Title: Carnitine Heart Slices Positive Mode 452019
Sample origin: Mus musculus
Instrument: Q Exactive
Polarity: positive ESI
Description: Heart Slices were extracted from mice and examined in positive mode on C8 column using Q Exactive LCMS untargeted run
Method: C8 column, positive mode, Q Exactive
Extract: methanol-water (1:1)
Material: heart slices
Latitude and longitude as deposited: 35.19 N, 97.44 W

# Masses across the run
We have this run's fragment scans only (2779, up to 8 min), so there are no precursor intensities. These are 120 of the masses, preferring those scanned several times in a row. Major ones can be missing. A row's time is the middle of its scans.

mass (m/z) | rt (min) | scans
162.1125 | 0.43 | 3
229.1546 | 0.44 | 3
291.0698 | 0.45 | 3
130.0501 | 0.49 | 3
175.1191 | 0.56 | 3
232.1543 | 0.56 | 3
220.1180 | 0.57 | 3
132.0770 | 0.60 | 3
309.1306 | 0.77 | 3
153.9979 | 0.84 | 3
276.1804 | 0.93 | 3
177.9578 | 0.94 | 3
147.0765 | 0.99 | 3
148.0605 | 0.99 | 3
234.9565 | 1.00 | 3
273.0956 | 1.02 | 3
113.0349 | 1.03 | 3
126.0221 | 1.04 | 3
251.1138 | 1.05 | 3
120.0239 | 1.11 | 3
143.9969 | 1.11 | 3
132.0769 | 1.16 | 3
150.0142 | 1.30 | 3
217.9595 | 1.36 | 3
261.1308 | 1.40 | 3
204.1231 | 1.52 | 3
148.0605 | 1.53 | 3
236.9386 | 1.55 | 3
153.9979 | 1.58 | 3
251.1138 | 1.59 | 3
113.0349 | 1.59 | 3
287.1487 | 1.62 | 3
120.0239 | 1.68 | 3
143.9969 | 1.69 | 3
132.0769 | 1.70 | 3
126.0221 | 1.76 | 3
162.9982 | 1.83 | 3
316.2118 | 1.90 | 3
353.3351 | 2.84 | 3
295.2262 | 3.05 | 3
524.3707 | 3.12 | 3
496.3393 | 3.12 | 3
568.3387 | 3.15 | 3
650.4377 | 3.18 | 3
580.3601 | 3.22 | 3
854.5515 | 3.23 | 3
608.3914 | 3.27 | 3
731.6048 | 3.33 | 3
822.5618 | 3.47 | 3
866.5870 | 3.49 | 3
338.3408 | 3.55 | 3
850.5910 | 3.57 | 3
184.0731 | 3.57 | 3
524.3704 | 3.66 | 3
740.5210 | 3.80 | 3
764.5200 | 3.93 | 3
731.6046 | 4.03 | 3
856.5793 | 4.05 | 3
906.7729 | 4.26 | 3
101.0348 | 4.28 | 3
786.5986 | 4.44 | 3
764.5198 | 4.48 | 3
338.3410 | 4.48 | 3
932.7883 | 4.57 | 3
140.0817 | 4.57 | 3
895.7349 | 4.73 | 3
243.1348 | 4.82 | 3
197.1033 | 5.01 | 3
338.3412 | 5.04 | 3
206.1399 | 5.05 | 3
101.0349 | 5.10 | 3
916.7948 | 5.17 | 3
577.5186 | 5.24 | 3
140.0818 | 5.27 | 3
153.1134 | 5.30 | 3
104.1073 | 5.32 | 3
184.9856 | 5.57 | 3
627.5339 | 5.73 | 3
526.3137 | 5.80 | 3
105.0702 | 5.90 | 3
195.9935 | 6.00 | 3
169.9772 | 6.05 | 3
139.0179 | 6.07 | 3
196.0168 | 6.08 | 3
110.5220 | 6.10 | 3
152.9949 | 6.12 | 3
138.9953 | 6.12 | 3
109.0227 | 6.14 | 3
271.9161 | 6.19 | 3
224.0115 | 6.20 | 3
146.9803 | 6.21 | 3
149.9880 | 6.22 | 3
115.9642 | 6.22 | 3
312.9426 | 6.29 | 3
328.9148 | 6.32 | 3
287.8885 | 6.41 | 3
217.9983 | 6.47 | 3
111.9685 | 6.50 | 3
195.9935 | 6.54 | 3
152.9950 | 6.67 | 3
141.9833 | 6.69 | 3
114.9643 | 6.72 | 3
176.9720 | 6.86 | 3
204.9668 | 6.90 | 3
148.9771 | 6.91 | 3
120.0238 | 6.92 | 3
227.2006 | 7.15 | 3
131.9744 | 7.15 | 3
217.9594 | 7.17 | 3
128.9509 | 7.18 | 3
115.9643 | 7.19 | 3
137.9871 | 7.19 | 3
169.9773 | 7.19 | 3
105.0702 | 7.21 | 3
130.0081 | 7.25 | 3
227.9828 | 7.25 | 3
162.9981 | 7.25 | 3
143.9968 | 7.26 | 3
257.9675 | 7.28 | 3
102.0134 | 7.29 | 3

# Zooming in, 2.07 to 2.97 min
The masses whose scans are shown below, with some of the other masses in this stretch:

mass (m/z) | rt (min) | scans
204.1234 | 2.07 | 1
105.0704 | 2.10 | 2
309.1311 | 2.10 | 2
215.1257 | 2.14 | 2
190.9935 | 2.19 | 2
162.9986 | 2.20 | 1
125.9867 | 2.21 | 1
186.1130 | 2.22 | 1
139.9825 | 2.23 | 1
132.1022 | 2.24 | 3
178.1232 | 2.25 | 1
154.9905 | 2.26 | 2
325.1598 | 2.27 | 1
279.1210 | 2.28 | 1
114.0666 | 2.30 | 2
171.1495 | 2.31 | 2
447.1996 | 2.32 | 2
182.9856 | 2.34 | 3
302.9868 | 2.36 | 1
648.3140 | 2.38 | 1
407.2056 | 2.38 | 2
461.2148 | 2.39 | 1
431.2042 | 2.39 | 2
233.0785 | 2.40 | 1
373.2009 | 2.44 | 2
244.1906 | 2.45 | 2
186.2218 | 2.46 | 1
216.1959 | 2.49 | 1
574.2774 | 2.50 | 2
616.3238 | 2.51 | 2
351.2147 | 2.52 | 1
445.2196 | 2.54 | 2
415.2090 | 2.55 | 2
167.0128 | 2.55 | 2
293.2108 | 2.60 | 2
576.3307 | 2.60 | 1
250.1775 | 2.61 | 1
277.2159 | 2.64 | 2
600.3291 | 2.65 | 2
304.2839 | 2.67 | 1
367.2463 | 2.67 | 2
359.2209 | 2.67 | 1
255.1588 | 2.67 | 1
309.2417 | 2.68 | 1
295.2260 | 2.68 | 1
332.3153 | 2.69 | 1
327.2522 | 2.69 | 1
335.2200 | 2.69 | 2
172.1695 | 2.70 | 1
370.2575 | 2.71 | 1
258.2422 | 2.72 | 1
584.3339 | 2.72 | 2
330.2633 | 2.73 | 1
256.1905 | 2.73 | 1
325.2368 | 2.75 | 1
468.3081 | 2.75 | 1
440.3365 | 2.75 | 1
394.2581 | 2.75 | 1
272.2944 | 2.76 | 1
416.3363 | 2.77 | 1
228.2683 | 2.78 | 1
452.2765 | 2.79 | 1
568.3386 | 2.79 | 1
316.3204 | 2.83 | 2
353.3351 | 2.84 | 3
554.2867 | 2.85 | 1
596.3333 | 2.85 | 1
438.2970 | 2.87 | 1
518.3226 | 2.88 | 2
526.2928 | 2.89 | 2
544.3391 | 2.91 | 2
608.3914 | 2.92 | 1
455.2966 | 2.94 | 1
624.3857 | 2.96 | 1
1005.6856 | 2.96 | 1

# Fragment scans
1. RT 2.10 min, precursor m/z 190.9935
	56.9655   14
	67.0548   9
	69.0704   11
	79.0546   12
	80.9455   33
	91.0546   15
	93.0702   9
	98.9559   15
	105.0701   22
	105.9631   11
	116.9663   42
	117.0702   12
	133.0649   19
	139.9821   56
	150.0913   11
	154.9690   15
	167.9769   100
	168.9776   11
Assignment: Reads as inorganic or metal-containing ion. A better scan would help confirm this.

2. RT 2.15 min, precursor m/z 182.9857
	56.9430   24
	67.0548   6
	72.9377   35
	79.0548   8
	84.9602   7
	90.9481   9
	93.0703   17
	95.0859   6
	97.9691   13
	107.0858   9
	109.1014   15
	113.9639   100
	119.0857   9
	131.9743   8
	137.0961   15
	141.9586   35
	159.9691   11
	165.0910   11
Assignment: Probably not a sample metabolite as such: iron adduct ion, FeC5H7N2O2+.

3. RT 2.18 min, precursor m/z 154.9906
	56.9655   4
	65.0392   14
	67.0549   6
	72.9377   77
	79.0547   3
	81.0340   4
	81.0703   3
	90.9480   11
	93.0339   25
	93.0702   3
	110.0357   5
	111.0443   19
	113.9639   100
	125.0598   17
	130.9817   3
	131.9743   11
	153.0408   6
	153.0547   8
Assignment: Probably not a sample metabolite as such: iron adduct ion, FeC4H7N2O+. A better scan would help confirm this.

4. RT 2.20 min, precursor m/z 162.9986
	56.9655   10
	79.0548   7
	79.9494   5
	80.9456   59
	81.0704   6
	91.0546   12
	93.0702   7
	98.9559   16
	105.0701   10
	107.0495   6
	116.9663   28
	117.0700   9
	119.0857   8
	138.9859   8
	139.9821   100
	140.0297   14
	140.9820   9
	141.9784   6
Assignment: Reads as inorganic or metal-containing ion. A better scan would help confirm this.

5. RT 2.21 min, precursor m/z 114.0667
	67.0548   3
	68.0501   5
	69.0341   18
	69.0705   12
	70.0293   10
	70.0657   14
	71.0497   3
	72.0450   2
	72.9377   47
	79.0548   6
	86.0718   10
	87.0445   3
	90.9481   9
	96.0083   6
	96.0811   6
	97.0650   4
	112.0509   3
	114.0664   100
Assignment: Losses from the precursor: CO to 86.0718. Best ion formula, uncertain: C4H8N3O+. A better scan would help confirm this.

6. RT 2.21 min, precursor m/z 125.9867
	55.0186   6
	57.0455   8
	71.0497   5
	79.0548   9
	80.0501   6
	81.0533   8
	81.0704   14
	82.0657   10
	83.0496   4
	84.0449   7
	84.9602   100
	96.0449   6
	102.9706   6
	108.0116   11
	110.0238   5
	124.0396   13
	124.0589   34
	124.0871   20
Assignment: No annotation.

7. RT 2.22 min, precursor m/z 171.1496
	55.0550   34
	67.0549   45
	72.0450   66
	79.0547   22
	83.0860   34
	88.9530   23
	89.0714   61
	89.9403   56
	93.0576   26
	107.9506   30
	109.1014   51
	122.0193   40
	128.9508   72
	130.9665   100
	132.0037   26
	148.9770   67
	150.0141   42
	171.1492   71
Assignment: Best ion formula, uncertain: C9H19N2O+. A better scan would help confirm this.

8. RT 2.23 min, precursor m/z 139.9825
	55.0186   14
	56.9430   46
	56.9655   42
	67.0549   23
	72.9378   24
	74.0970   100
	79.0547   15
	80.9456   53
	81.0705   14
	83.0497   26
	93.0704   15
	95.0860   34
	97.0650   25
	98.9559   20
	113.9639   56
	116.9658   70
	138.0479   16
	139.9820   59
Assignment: Reads as inorganic or metal-containing ion.

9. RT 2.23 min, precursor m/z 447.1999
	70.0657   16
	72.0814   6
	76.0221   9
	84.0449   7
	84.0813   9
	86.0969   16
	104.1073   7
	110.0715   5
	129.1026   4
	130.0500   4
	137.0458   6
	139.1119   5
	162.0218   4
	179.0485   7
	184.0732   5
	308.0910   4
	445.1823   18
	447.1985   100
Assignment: Low-mass fragments fit 104.1073 C5H14NO+, 86.0969 C5H12N+, 84.0813 C5H10N+, 84.0449 C4H6NO+, 70.0657 C4H8N+.

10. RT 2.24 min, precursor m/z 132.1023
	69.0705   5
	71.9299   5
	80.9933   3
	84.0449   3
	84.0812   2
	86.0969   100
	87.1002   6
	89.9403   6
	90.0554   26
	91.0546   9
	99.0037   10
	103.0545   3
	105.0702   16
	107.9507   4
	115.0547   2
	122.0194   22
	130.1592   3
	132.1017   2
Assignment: Losses from the precursor: C3H6 to 90.0554, CH2O2 to 86.0969. Ion C6H14NO2+, likely [M+H]+ of C6H13NO2; structure open. Likely class: Carboxylic acids and derivatives. A better scan would help confirm this.
Chance of each structure for C6H13NO2 [M+H]+: Leucine, CC(C)CC(N)C(=O)O: 0.35 | Isoleucine, CCC(C)C(N)C(=O)O: 0.12 | something else: 0.53

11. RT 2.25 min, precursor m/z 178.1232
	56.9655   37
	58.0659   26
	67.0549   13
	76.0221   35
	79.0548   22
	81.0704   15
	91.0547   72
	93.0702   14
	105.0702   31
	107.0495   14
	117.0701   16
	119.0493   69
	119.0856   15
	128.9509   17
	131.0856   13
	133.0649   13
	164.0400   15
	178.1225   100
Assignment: Losses from the precursor: C2H7N to 133.0649, C3H9N to 119.0493. Ion C11H16NO+, likely [M+H]+ of C11H15NO; structure open. A better scan would help confirm this.

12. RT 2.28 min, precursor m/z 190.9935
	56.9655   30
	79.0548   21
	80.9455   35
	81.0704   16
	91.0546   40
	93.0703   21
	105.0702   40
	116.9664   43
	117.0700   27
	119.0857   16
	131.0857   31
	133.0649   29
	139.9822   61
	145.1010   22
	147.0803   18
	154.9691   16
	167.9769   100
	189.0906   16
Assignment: Reads as inorganic or metal-containing ion. A better scan would help confirm this.

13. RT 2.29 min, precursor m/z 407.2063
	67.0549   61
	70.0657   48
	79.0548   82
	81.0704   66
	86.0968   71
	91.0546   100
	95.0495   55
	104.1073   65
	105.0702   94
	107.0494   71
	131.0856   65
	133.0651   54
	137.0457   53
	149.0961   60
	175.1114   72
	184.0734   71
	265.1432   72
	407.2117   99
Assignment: Low-mass fragments fit 107.0494 C7H7O+, 105.0702 C8H9+, 91.0546 C7H7+, 86.0968 C5H12N+, 79.0548 C6H7+.

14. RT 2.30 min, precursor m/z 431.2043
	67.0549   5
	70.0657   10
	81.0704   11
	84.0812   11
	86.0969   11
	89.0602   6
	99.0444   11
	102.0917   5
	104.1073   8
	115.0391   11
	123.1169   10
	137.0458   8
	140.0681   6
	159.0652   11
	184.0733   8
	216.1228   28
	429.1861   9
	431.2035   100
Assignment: Low-mass fragments fit 115.0391 C5H7O3+, 99.0444 C5H7O2+, 86.0969 C5H12N+, 84.0812 C5H10N+, 81.0704 C6H9+.

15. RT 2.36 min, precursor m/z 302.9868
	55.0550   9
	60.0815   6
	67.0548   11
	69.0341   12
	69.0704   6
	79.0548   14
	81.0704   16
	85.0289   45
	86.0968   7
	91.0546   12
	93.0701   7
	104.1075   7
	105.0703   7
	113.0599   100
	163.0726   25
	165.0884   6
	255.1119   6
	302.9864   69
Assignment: Best ion formula, uncertain: C11H8N2NaO3S2+. Another ion of the same compound would help confirm this.

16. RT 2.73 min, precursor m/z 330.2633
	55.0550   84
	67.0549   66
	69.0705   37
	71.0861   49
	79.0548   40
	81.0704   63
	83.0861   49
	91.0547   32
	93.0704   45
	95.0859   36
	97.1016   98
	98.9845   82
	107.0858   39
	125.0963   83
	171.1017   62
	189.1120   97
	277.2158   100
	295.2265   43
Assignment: Ion formula C18H36NO4+; adduct and structure open.

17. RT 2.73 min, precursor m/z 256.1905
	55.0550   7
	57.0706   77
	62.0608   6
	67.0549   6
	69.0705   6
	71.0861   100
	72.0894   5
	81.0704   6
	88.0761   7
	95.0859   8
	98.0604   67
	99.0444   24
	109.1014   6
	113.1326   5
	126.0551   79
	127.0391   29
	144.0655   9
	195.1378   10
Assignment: Ion formula C14H26NO3+; adduct and structure open.

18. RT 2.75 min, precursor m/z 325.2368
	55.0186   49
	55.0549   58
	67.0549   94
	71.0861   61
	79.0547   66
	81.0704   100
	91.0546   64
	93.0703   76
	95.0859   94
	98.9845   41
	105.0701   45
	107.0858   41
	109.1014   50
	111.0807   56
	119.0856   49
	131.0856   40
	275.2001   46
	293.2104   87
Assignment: Ion C19H33O4+; neutral C19H32O4, RDBE 4; structure open.

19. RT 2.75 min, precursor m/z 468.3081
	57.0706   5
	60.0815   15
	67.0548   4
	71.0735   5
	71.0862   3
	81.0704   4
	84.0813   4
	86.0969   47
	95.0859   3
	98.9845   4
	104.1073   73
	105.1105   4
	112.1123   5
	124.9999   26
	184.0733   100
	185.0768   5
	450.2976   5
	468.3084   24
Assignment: Level 3: LPC 14:0 | C22H46NO7P | [M+H]+.

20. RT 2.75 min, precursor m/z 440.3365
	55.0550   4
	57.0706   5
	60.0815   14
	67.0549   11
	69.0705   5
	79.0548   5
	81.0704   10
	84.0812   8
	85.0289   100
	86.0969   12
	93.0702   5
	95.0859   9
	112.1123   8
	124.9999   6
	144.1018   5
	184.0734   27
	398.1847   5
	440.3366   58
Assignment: acylcarnitine; CAR 18:2;O; C25H45NO5; [M+H]+.

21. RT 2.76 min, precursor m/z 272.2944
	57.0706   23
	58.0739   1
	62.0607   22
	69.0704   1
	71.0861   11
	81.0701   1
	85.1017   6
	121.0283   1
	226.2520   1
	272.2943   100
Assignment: Ion formula C17H38NO+; adduct and structure open.

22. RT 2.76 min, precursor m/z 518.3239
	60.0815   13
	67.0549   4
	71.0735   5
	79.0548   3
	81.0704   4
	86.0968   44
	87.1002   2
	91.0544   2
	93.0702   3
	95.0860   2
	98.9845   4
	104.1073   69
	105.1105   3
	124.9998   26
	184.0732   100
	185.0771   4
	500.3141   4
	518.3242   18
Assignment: [M+H]+ of LPC 18:3, C26H48NO7P (rule-based lipid annotation).

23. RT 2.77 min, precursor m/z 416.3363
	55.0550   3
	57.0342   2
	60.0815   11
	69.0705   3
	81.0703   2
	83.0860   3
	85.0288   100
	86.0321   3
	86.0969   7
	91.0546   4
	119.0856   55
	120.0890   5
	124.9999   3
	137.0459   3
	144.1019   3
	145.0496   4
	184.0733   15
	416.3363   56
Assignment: [M+H]+ of CAR 16:0;O, C23H45NO5 (rule-based lipid annotation).

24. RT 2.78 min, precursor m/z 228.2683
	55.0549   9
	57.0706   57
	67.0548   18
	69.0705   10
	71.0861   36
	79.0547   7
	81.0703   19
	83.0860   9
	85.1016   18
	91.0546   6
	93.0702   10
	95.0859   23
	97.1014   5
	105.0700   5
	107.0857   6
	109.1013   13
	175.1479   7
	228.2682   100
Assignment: Ion C15H34N+, likely [M+NH4]+ of C15H30; structure open.

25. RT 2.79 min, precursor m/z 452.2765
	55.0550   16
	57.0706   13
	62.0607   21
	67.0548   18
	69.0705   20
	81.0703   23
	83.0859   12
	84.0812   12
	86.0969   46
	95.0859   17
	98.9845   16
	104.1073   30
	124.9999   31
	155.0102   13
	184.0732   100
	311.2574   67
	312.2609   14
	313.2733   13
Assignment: Ion formula C21H43NO7P+; adduct and structure open. Likely class: Glycerophospholipids.

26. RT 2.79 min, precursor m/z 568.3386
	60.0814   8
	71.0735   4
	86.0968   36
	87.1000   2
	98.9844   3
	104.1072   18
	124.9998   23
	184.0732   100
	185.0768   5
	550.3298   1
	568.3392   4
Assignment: Lipid: LPC 22:6 (C30H50NO7P, [M+H]+).

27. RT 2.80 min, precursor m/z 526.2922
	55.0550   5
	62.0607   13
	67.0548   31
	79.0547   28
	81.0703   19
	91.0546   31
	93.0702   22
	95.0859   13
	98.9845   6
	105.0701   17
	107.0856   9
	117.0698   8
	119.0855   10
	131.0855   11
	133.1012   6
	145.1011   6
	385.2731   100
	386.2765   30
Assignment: Lipid: LPE 22:6 (C27H44NO7P, [M+H]+).

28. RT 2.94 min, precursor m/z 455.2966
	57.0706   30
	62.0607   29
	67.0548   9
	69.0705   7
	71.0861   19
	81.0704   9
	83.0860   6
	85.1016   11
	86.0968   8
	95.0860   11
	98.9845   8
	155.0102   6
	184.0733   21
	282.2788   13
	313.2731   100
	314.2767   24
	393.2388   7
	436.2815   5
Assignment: Ion formula C21H45NO7P+; adduct and structure open. Likely class: Glycerophospholipids. The selected precursor is its M+1 isotope peak.

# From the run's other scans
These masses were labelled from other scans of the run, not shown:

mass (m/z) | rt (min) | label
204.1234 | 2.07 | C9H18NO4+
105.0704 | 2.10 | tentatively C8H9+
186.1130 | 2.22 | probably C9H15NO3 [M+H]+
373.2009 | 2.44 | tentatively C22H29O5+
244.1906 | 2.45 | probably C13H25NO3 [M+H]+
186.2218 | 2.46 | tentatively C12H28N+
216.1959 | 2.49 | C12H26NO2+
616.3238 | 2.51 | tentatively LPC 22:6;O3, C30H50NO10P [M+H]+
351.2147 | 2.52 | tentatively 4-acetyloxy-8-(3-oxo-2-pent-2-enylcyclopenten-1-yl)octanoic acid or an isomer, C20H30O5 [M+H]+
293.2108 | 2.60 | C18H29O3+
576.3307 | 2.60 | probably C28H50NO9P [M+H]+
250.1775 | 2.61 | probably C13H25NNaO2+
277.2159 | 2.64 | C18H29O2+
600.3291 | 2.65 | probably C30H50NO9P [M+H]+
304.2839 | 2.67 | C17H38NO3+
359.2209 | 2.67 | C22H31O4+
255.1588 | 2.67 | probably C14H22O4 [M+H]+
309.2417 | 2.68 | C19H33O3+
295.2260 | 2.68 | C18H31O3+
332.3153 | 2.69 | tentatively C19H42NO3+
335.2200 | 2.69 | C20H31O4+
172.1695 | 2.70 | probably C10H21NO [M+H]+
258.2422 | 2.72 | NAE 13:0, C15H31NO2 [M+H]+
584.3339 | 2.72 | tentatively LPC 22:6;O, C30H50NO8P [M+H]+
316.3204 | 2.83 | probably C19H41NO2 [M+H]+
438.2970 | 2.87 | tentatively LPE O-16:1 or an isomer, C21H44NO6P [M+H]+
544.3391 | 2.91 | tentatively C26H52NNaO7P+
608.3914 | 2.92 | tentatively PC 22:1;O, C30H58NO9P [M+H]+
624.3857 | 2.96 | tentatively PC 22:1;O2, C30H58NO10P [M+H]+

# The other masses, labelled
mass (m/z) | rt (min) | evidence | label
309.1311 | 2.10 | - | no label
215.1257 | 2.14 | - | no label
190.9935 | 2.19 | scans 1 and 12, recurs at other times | probably an inorganic or metal-containing ion (perhaps background, or a peak's tail)
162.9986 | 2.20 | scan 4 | probably an inorganic or metal-containing ion
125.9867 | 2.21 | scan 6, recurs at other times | no label (perhaps background, or a peak's tail)
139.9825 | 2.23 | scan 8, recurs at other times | probably an inorganic or metal-containing ion (perhaps background, or a peak's tail)
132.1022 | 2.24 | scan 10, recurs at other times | probably C6H13NO2 [M+H]+ (perhaps background, or a peak's tail)
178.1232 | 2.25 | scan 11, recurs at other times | probably C11H15NO [M+H]+ (perhaps background, or a peak's tail)
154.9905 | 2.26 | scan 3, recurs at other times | probably an iron adduct ion (perhaps background, or a peak's tail)
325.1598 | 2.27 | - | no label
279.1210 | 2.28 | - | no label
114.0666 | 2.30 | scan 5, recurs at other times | tentatively C4H8N3O+ (perhaps background, or a peak's tail)
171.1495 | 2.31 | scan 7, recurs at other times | tentatively C9H19N2O+ (perhaps background, or a peak's tail)
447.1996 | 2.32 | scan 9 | no label
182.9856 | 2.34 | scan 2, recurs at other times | probably an iron adduct ion (perhaps background, or a peak's tail)
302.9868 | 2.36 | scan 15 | tentatively C11H8N2NaO3S2+
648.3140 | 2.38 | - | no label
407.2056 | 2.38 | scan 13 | no label
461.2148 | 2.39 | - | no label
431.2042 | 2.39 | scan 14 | no label
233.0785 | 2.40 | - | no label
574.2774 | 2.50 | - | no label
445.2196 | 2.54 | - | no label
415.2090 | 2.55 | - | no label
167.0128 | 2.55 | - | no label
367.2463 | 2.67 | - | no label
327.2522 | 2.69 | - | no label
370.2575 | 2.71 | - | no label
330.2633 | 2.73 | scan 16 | C18H36NO4+
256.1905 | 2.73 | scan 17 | C14H26NO3+
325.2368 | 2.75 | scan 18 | C19H33O4+
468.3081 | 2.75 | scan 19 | LPC 14:0, C22H46NO7P [M+H]+
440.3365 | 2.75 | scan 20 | CAR 18:2;O, C25H45NO5 [M+H]+
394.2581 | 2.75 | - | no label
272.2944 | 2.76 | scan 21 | C17H38NO+
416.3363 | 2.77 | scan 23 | CAR 16:0;O, C23H45NO5 [M+H]+
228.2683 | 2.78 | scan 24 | probably C15H30 [M+NH4]+
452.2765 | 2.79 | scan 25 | C21H43NO7P+
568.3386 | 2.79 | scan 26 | LPC 22:6, C30H50NO7P [M+H]+
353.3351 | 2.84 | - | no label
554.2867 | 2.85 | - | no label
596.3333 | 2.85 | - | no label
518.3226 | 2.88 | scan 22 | LPC 18:3, C26H48NO7P [M+H]+
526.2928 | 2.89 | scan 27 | LPE 22:6, C27H44NO7P [M+H]+
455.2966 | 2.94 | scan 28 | perhaps an isotope peak of C21H45NO7P+
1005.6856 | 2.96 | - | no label